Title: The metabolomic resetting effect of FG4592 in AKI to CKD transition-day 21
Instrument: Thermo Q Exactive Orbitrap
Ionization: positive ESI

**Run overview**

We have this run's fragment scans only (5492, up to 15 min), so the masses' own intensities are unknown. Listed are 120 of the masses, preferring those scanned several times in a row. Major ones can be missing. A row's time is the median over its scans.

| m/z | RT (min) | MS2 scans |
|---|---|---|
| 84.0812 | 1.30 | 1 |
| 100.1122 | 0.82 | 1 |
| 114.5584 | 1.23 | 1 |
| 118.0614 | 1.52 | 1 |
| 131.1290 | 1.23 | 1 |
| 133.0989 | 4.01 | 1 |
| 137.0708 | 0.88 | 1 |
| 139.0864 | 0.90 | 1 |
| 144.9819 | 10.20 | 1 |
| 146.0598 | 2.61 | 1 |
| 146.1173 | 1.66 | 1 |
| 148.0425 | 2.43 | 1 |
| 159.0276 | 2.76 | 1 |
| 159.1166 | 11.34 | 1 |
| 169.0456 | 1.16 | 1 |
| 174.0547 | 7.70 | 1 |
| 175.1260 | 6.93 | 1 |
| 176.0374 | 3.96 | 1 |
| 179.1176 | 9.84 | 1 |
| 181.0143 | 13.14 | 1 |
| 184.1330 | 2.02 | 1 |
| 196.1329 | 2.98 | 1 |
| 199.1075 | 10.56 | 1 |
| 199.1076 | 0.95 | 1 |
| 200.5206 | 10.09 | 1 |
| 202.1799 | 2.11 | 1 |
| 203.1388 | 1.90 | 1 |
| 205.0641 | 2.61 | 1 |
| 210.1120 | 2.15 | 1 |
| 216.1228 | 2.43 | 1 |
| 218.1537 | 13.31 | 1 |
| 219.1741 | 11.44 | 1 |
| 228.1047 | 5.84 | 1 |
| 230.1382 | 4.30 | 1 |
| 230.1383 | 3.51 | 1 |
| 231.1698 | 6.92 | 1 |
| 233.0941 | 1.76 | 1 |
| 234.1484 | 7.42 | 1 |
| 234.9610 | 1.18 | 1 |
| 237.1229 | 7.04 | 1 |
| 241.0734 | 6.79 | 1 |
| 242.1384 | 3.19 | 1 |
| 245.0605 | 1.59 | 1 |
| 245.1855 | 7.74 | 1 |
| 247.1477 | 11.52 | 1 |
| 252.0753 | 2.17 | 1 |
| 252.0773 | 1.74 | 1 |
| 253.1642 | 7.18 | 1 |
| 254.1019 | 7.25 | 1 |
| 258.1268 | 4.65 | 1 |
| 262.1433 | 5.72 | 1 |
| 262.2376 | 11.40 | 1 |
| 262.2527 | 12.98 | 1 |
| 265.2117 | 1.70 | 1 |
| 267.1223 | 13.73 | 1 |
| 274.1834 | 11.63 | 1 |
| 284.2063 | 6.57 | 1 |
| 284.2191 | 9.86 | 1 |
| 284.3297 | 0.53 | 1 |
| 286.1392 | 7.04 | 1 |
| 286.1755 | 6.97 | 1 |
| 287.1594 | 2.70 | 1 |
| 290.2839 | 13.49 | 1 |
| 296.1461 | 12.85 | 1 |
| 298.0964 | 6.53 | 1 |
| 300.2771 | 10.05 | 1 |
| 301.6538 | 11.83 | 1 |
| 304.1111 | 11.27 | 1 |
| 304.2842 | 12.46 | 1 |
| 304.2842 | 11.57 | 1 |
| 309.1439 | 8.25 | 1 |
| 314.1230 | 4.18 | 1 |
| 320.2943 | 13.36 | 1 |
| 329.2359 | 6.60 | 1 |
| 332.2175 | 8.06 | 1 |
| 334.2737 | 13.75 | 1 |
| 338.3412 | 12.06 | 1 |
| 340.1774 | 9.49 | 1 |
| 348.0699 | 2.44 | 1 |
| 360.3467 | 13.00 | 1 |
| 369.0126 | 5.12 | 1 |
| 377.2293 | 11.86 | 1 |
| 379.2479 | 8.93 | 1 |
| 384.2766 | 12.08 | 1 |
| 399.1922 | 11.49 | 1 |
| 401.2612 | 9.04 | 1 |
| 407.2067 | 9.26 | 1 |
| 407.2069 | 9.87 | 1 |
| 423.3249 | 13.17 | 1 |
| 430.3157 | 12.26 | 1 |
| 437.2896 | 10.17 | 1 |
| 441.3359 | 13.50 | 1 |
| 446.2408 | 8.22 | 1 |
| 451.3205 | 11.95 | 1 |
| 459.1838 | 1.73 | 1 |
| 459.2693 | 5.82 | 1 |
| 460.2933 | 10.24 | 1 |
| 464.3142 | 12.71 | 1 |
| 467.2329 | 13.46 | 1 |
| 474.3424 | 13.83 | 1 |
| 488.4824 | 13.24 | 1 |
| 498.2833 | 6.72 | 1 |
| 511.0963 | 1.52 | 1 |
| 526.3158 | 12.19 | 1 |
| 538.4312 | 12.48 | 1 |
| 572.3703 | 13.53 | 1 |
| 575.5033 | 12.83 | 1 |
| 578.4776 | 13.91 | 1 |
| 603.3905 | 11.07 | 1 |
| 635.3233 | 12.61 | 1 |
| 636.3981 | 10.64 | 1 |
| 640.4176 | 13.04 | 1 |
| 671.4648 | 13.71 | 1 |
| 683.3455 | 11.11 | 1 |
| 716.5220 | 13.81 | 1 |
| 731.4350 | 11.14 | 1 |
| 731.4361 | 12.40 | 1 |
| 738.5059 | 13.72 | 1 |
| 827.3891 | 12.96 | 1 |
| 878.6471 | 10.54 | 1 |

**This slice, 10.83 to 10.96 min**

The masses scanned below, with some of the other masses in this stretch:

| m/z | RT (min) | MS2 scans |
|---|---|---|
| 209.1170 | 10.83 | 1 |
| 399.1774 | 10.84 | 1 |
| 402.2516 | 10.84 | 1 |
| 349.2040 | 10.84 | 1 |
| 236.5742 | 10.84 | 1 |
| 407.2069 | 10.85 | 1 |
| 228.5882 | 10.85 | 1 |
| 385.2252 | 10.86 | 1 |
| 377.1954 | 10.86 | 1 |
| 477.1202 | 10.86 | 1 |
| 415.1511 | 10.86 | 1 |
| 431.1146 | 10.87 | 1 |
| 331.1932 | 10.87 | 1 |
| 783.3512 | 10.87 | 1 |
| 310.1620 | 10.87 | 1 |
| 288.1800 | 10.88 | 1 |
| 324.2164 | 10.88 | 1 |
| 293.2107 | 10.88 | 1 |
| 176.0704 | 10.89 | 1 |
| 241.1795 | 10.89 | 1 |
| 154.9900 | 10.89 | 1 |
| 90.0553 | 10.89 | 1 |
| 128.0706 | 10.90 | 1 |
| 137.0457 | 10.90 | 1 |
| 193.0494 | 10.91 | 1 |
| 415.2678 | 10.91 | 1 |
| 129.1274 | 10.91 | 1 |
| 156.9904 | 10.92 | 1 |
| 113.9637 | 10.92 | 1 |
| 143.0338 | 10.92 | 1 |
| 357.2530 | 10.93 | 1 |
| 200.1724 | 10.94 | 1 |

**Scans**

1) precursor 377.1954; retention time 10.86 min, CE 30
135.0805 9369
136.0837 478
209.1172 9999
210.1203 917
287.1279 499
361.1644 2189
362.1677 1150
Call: Likely Bisphenol A bis(2,3-dihydroxypropyl) ether, CC(C)(c1ccc(OCC(O)CO)cc1)c1ccc(OCC(O)CO)cc1 (C21H28O6, [M+H]+).
Candidates for C21H28O6 [M+H]+, with the chance of each: 0.83 Bisphenol A bis(2,3-dihydroxypropyl) ether, CC(C)(c1ccc(OCC(O)CO)cc1)c1ccc(OCC(O)CO)cc1; 0.17 none of these
Peaks: 135.0805: C9H11O+; 209.1172: C12H17O3+ (loss of C9H12O3); 287.1279: C17H19O4+ (loss of C4H10O2); 361.1644: C20H25O6+ (loss of CH4)

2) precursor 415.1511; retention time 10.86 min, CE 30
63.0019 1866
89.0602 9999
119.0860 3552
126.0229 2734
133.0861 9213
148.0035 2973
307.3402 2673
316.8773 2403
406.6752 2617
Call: Appears at about the same time as scan 1, and together they fit one molecule, C21H28O6, as [M+H]+ there and [M+K]+ here. Likely Bisphenol A bis(2,3-dihydroxypropyl) ether, CC(C)(c1ccc(OCC(O)CO)cc1)c1ccc(OCC(O)CO)cc1 (C21H28O6, [M+K]+). Class: Benzene and substituted derivatives. This ion alone may not settle the call.
Peaks: 119.0860: C9H11+

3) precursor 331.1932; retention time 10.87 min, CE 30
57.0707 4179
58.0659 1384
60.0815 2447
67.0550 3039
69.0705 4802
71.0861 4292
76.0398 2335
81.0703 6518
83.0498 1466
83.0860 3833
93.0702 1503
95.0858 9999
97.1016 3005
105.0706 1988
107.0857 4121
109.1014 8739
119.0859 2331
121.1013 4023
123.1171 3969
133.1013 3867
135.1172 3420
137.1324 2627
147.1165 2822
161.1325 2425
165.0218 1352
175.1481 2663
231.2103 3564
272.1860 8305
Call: By mass alone: 161.1325 C12H17+, 137.1324 C10H17+, 135.1172 C10H15+, 133.1013 C10H13+, 123.1171 C9H15+, 121.1013 C9H13+, 119.0859 C9H11+, 109.1014 C8H13+, 107.0857 C8H11+, 105.0706 C8H9+, 97.1016 C7H13+, 95.0858 C7H11+, 93.0702 C7H9+, 83.0860 C6H11+, 83.0498 C5H7O+, 81.0703 C6H9+, 76.0398 C2H6NO2+, 71.0861 C5H11+, 69.0705 C5H9+, 67.0550 C5H7+, 60.0815 C3H10N+, 58.0659 C3H8N+.

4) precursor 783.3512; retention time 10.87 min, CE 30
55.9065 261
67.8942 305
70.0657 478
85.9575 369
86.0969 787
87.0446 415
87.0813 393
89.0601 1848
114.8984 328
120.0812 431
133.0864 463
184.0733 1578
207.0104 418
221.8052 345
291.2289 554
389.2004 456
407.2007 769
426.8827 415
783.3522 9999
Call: By mass alone: 133.0864 C6H13O3+, 120.0812 C8H10N+, 89.0601 C4H9O2+, 87.0446 C4H7O2+, 86.0969 C5H12N+, 70.0657 C4H8N+. Possible markers: 133.0864 (polyethylene glycol unit), 120.0812 (phenylalanine immonium), 89.0601 (polyethylene glycol unit).

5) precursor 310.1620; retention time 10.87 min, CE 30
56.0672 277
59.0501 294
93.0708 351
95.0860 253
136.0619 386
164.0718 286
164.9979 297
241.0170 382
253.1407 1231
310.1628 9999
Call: Likely formula C14H25NO5 ([M+Na]+, ion C14H25NNaO5+). This ion alone may not settle the call.
Peaks: 59.0501: C3H7O+; 93.0708: C7H9+; 95.0860: C7H11+; 164.0718: C9H10NO2+; 253.1407: C12H22NaO4+ (loss of C2H3NO); 310.1628: C14H25NNaO5+ (precursor)

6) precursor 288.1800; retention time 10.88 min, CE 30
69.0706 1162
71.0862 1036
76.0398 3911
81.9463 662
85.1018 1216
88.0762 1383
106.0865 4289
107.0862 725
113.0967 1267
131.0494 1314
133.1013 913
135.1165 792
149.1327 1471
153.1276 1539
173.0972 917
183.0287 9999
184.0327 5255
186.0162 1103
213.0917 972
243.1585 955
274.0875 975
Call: Comes out with scan 5, and together they fit one molecule, C14H25NO5, as [M+Na]+ there and [M+H]+ here. That would make the ion C14H26NO5+.
Peaks: 69.0706: C5H9+; 71.0862: C5H11+; 76.0398: C2H6NO2+; 85.1018: C6H13+; 88.0762: C4H10NO+; 106.0865: C4H12NO2+ (loss of C10H14O3); 107.0862: C8H11+ (loss of C6H15NO5); 113.0967: C7H13O+ (loss of C7H13NO4); 131.0494: C9H7O+; 133.1013: C10H13+; 135.1165: C10H15+ (loss of C4H11NO5); 149.1327: C11H17+ (loss of C3H9NO5); 153.1276: C10H17O+ (loss of C4H9NO4); 173.0972: C12H13O+

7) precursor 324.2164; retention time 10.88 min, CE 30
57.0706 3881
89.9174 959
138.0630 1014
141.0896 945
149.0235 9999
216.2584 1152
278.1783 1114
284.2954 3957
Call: Likely formula C18H26O4 ([M+NH4]+, ion C18H30NO4+). A better scan would help confirm this.
Candidates for C18H26O4 [M+NH4]+, with the chance of each: 0.22 Dipentyl phthalate, CCCCCOC(=O)c1ccccc1C(=O)OCCCCC; 0.03 CC(C)CCCOC(=O)c1ccccc1C(=O)OCC(C)C; 0.03 Monoisodecyl phthalate, CC(C)CCCCCCCOC(=O)c1ccccc1C(=O)O; 0.72 none of these
Peaks: 57.0706: C4H9+; 149.0235: C8H5O3+

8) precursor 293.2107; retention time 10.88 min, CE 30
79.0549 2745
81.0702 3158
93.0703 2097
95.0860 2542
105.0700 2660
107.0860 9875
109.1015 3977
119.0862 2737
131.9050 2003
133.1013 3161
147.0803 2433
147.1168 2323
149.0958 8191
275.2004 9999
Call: Composition C18H29O3+; not identified further.
Peaks: 79.0549: C6H7+; 81.0702: C6H9+; 93.0703: C7H9+; 95.0860: C7H11+ (loss of C11H18O3); 105.0700: C8H9+ (loss of C10H20O3); 107.0860: C8H11+ (loss of C10H18O3); 109.1015: C8H13+ (loss of C10H16O3); 119.0862: C9H11+ (loss of C9H18O3); 133.1013: C10H13+ (loss of C8H16O3); 147.0803: C10H11O+ (loss of C8H18O2); 147.1168: C11H15+ (loss of C7H14O3); 149.0958: C10H13O+ (loss of C8H16O2); 275.2004: C18H27O2+ (loss of H2O)

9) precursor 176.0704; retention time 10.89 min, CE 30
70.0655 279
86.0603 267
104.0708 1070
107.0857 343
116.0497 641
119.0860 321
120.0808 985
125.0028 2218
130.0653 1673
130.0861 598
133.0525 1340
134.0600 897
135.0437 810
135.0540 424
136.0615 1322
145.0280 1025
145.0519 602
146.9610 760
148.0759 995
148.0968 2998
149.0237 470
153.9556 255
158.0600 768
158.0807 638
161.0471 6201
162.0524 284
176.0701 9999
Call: Likely formula C10H9NO2 ([M+H]+, ion C10H10NO2+).
Peaks: 116.0497: C8H6N+ (loss of C2H4O2); 120.0808: C8H10N+ (loss of C2O2); 130.0653: C9H8N+ (loss of CH2O2); 133.0525: C8H7NO+•; 134.0600: C8H8NO+ (loss of C2H2O); 135.0437: C8H7O2+ (loss of C2H3N); 145.0280: C9H5O2+ (loss of CH5N); 148.0759: C9H10NO+ (loss of CO); 158.0600: C10H8NO+ (loss of H2O); 161.0471: C9H7NO2+•; 176.0701: C10H10NO2+ (precursor)

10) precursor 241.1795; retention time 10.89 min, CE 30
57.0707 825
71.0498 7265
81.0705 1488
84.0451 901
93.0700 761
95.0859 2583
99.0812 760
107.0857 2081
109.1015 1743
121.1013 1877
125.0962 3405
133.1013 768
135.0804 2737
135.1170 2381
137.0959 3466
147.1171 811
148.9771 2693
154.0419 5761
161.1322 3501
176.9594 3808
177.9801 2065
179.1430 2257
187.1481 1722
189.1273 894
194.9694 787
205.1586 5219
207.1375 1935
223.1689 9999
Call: Likely formula C14H24O3 ([M+H]+, ion C14H25O3+).
Peaks: 57.0707: C4H9+ (loss of C10H16O3); 71.0498: C4H7O+ (loss of C10H18O2); 81.0705: C6H9+ (loss of C8H16O3); 93.0700: C7H9+ (loss of C7H16O3); 95.0859: C7H11+ (loss of C7H14O3); 99.0812: C6H11O+ (loss of C8H14O2); 107.0857: C8H11+ (loss of C6H14O3); 109.1015: C8H13+ (loss of C6H12O3); 121.1013: C9H13+ (loss of C5H12O3); 125.0962: C8H13O+ (loss of C6H12O2); 135.1170: C10H15+ (loss of C4H10O3); 137.0959: C9H13O+ (loss of C5H12O2); 147.1171: C11H15+; 161.1322: C12H17+; 179.1430: C12H19O+ (loss of C2H6O2); 187.1481: C14H19+ (loss of 3 H2O); 189.1273: C13H17O+; 205.1586: C14H21O+ (loss of 2 H2O); 223.1689: C14H23O2+ (loss of H2O)

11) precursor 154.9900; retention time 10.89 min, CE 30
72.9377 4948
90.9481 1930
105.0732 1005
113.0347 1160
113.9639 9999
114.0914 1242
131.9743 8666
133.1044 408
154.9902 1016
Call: Reads as inorganic or metal-containing ion.

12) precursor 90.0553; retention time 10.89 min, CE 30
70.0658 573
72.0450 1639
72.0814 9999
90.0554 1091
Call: Composition C3H8NO2+; not identified further. Much of the strong signal is not assigned to this ion.

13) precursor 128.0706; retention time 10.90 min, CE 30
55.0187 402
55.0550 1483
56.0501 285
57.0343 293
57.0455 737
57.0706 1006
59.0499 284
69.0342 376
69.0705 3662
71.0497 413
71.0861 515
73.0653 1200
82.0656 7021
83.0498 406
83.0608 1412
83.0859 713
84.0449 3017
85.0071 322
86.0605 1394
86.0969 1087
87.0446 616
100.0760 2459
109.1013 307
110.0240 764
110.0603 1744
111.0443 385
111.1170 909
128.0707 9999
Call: Best ion formula, uncertain: C6H10NO2+.
Peaks: 55.0187: C3H3O+ (loss of C3H7NO); 55.0550: C4H7+ (loss of C2H3NO2); 56.0501: C3H6N+ (loss of C3H4O2); 57.0343: C3H5O+ (loss of C3H5NO); 57.0706: C4H9+ (loss of C2HNO2); 59.0499: C3H7O+ (loss of C3H3NO); 69.0342: C4H5O+ (loss of C2H5NO); 69.0705: C5H9+ (loss of CHNO2); 71.0497: C4H7O+ (loss of C2H3NO); 73.0653: C4H9O+ (loss of C2HNO); 82.0656: C5H8N+ (loss of CH2O2); 83.0498: C5H7O+ (loss of CH3NO); 84.0449: C4H6NO+ (loss of C2H4O); 86.0605: C4H8NO+ (loss of C2H2O); 87.0446: C4H7O2+ (loss of C2H3N); 100.0760: C5H10NO+ (loss of CO); 110.0603: C6H8NO+ (loss of H2O); 111.0443: C6H7O2+ (loss of NH3); 128.0707: C6H10NO2+ (precursor)

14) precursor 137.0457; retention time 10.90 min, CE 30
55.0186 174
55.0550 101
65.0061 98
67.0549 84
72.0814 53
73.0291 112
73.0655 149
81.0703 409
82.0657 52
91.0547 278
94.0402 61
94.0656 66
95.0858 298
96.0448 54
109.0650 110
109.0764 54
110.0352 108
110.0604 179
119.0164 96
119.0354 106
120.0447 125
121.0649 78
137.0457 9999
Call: Composition C5H5N4O+; not identified further.

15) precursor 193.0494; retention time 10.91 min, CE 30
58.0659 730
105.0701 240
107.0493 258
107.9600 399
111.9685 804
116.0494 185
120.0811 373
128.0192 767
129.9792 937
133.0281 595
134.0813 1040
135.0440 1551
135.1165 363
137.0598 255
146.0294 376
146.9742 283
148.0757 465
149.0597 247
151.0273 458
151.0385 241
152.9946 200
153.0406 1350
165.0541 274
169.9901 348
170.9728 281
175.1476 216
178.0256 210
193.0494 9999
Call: Losses from the precursor: CO to 165.0541, CO2 to 149.0597, C2H4O2 to 133.0281, C3H2O3 to 107.0493. By mass alone: 116.0494 C8H6N+, 107.0493 C7H7O+, 105.0701 C8H9+, 58.0659 C3H8N+.

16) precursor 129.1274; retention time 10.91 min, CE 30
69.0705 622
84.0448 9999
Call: Best ion formula, uncertain: C8H17O+. This ion alone may not settle the call. Much of the strong signal is not assigned to this ion.

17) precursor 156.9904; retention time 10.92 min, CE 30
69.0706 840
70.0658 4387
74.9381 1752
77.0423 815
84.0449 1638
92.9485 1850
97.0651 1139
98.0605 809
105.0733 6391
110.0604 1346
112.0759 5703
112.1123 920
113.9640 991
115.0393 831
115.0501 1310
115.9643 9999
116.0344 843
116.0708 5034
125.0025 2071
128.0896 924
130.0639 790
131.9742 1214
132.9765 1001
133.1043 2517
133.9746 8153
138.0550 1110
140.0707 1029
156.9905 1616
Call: No annotation.

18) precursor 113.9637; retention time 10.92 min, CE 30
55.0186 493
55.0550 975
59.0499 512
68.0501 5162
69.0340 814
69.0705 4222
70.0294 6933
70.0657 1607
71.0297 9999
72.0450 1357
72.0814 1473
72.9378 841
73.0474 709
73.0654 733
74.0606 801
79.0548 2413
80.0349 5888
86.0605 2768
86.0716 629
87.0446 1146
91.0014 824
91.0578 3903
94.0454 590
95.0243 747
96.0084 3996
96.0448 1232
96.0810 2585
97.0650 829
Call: Unknown. The spectrum may be mixed.

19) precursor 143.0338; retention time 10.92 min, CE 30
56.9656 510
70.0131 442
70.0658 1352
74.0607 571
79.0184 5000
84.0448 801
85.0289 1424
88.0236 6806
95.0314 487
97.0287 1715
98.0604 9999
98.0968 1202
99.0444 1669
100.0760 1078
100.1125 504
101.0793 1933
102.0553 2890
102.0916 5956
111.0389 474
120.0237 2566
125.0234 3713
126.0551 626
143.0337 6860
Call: Losses from the precursor: H2O to 125.0234, CO2 to 99.0444, CH2O2 to 97.0287, CH2O2 + H2O to 79.0184. By mass alone: 125.0234 C6H5O3+, 99.0444 C5H7O2+, 97.0287 C5H5O2+, 85.0289 C4H5O2+, 79.0184 C5H3O+.

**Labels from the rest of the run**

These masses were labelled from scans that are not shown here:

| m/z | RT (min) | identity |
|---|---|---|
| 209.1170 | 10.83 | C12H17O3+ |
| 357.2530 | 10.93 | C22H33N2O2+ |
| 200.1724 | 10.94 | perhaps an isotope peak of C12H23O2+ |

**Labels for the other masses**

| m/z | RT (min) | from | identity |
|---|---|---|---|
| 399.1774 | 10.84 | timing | probably [M+Na]+ of the molecule that gives 377.1954 (likely Bisphenol A bis(2,3-dihydroxypropyl) ether), usually a lab contaminant |
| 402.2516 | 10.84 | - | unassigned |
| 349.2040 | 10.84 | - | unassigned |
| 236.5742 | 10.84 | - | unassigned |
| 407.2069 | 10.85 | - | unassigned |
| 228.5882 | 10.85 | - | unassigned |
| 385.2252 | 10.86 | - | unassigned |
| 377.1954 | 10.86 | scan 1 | likely Bisphenol A bis(2,3-dihydroxypropyl) ether, C21H28O6 [M+H]+, usually a lab contaminant |
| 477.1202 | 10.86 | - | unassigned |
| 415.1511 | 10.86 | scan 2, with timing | probably [M+K]+ of the molecule that gives 377.1954 (likely Bisphenol A bis(2,3-dihydroxypropyl) ether), usually a lab contaminant |
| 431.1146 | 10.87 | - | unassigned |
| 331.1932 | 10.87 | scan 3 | unassigned |
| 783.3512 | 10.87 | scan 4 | unassigned |
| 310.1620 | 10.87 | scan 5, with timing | probably [M+Na]+ of the molecule that gives 288.1800 (C14H25NO5) |
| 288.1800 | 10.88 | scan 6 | probably C14H25NO5 [M+H]+ |
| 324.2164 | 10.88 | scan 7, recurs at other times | probably C18H26O4 [M+NH4]+ (perhaps background, or a peak's tail) |
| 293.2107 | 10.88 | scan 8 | C18H29O3+ |
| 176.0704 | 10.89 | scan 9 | probably C10H9NO2 [M+H]+ |
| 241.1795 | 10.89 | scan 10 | probably C14H24O3 [M+H]+ |
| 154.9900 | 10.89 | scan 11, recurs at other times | probably an inorganic or metal-containing ion (perhaps background, or a peak's tail) |
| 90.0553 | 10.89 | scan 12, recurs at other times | probably C3H8NO2+ (the spectrum may be mixed) (perhaps background, or a peak's tail) |
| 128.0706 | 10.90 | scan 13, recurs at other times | tentatively C6H10NO2+ (perhaps background, or a peak's tail) |
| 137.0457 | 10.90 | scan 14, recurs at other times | probably C5H5N4O+ (perhaps background, or a peak's tail) |
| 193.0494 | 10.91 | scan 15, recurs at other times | unassigned (perhaps background, or a peak's tail) |
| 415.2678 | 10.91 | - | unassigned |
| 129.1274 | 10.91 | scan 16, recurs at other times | tentatively C8H17O+ (the spectrum may be mixed) (perhaps background, or a peak's tail) |
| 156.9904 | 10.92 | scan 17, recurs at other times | unassigned (perhaps background, or a peak's tail) |
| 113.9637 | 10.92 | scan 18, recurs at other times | unassigned (perhaps background, or a peak's tail) |
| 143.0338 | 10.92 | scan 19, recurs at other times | unassigned (perhaps background, or a peak's tail) |

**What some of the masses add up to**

- At 10.86 min, 3 masses probably come from one molecule, likely Bisphenol A bis(2,3-dihydroxypropyl) ether (C21H28O6), usually a lab contaminant: 377.1954 [M+H]+, 399.1774 [M+Na]+ and 415.1511 [M+K]+.
- At 10.88 min, 2 masses probably come from one molecule, C14H25NO5: 288.1800 [M+H]+ and 310.1620 [M+Na]+.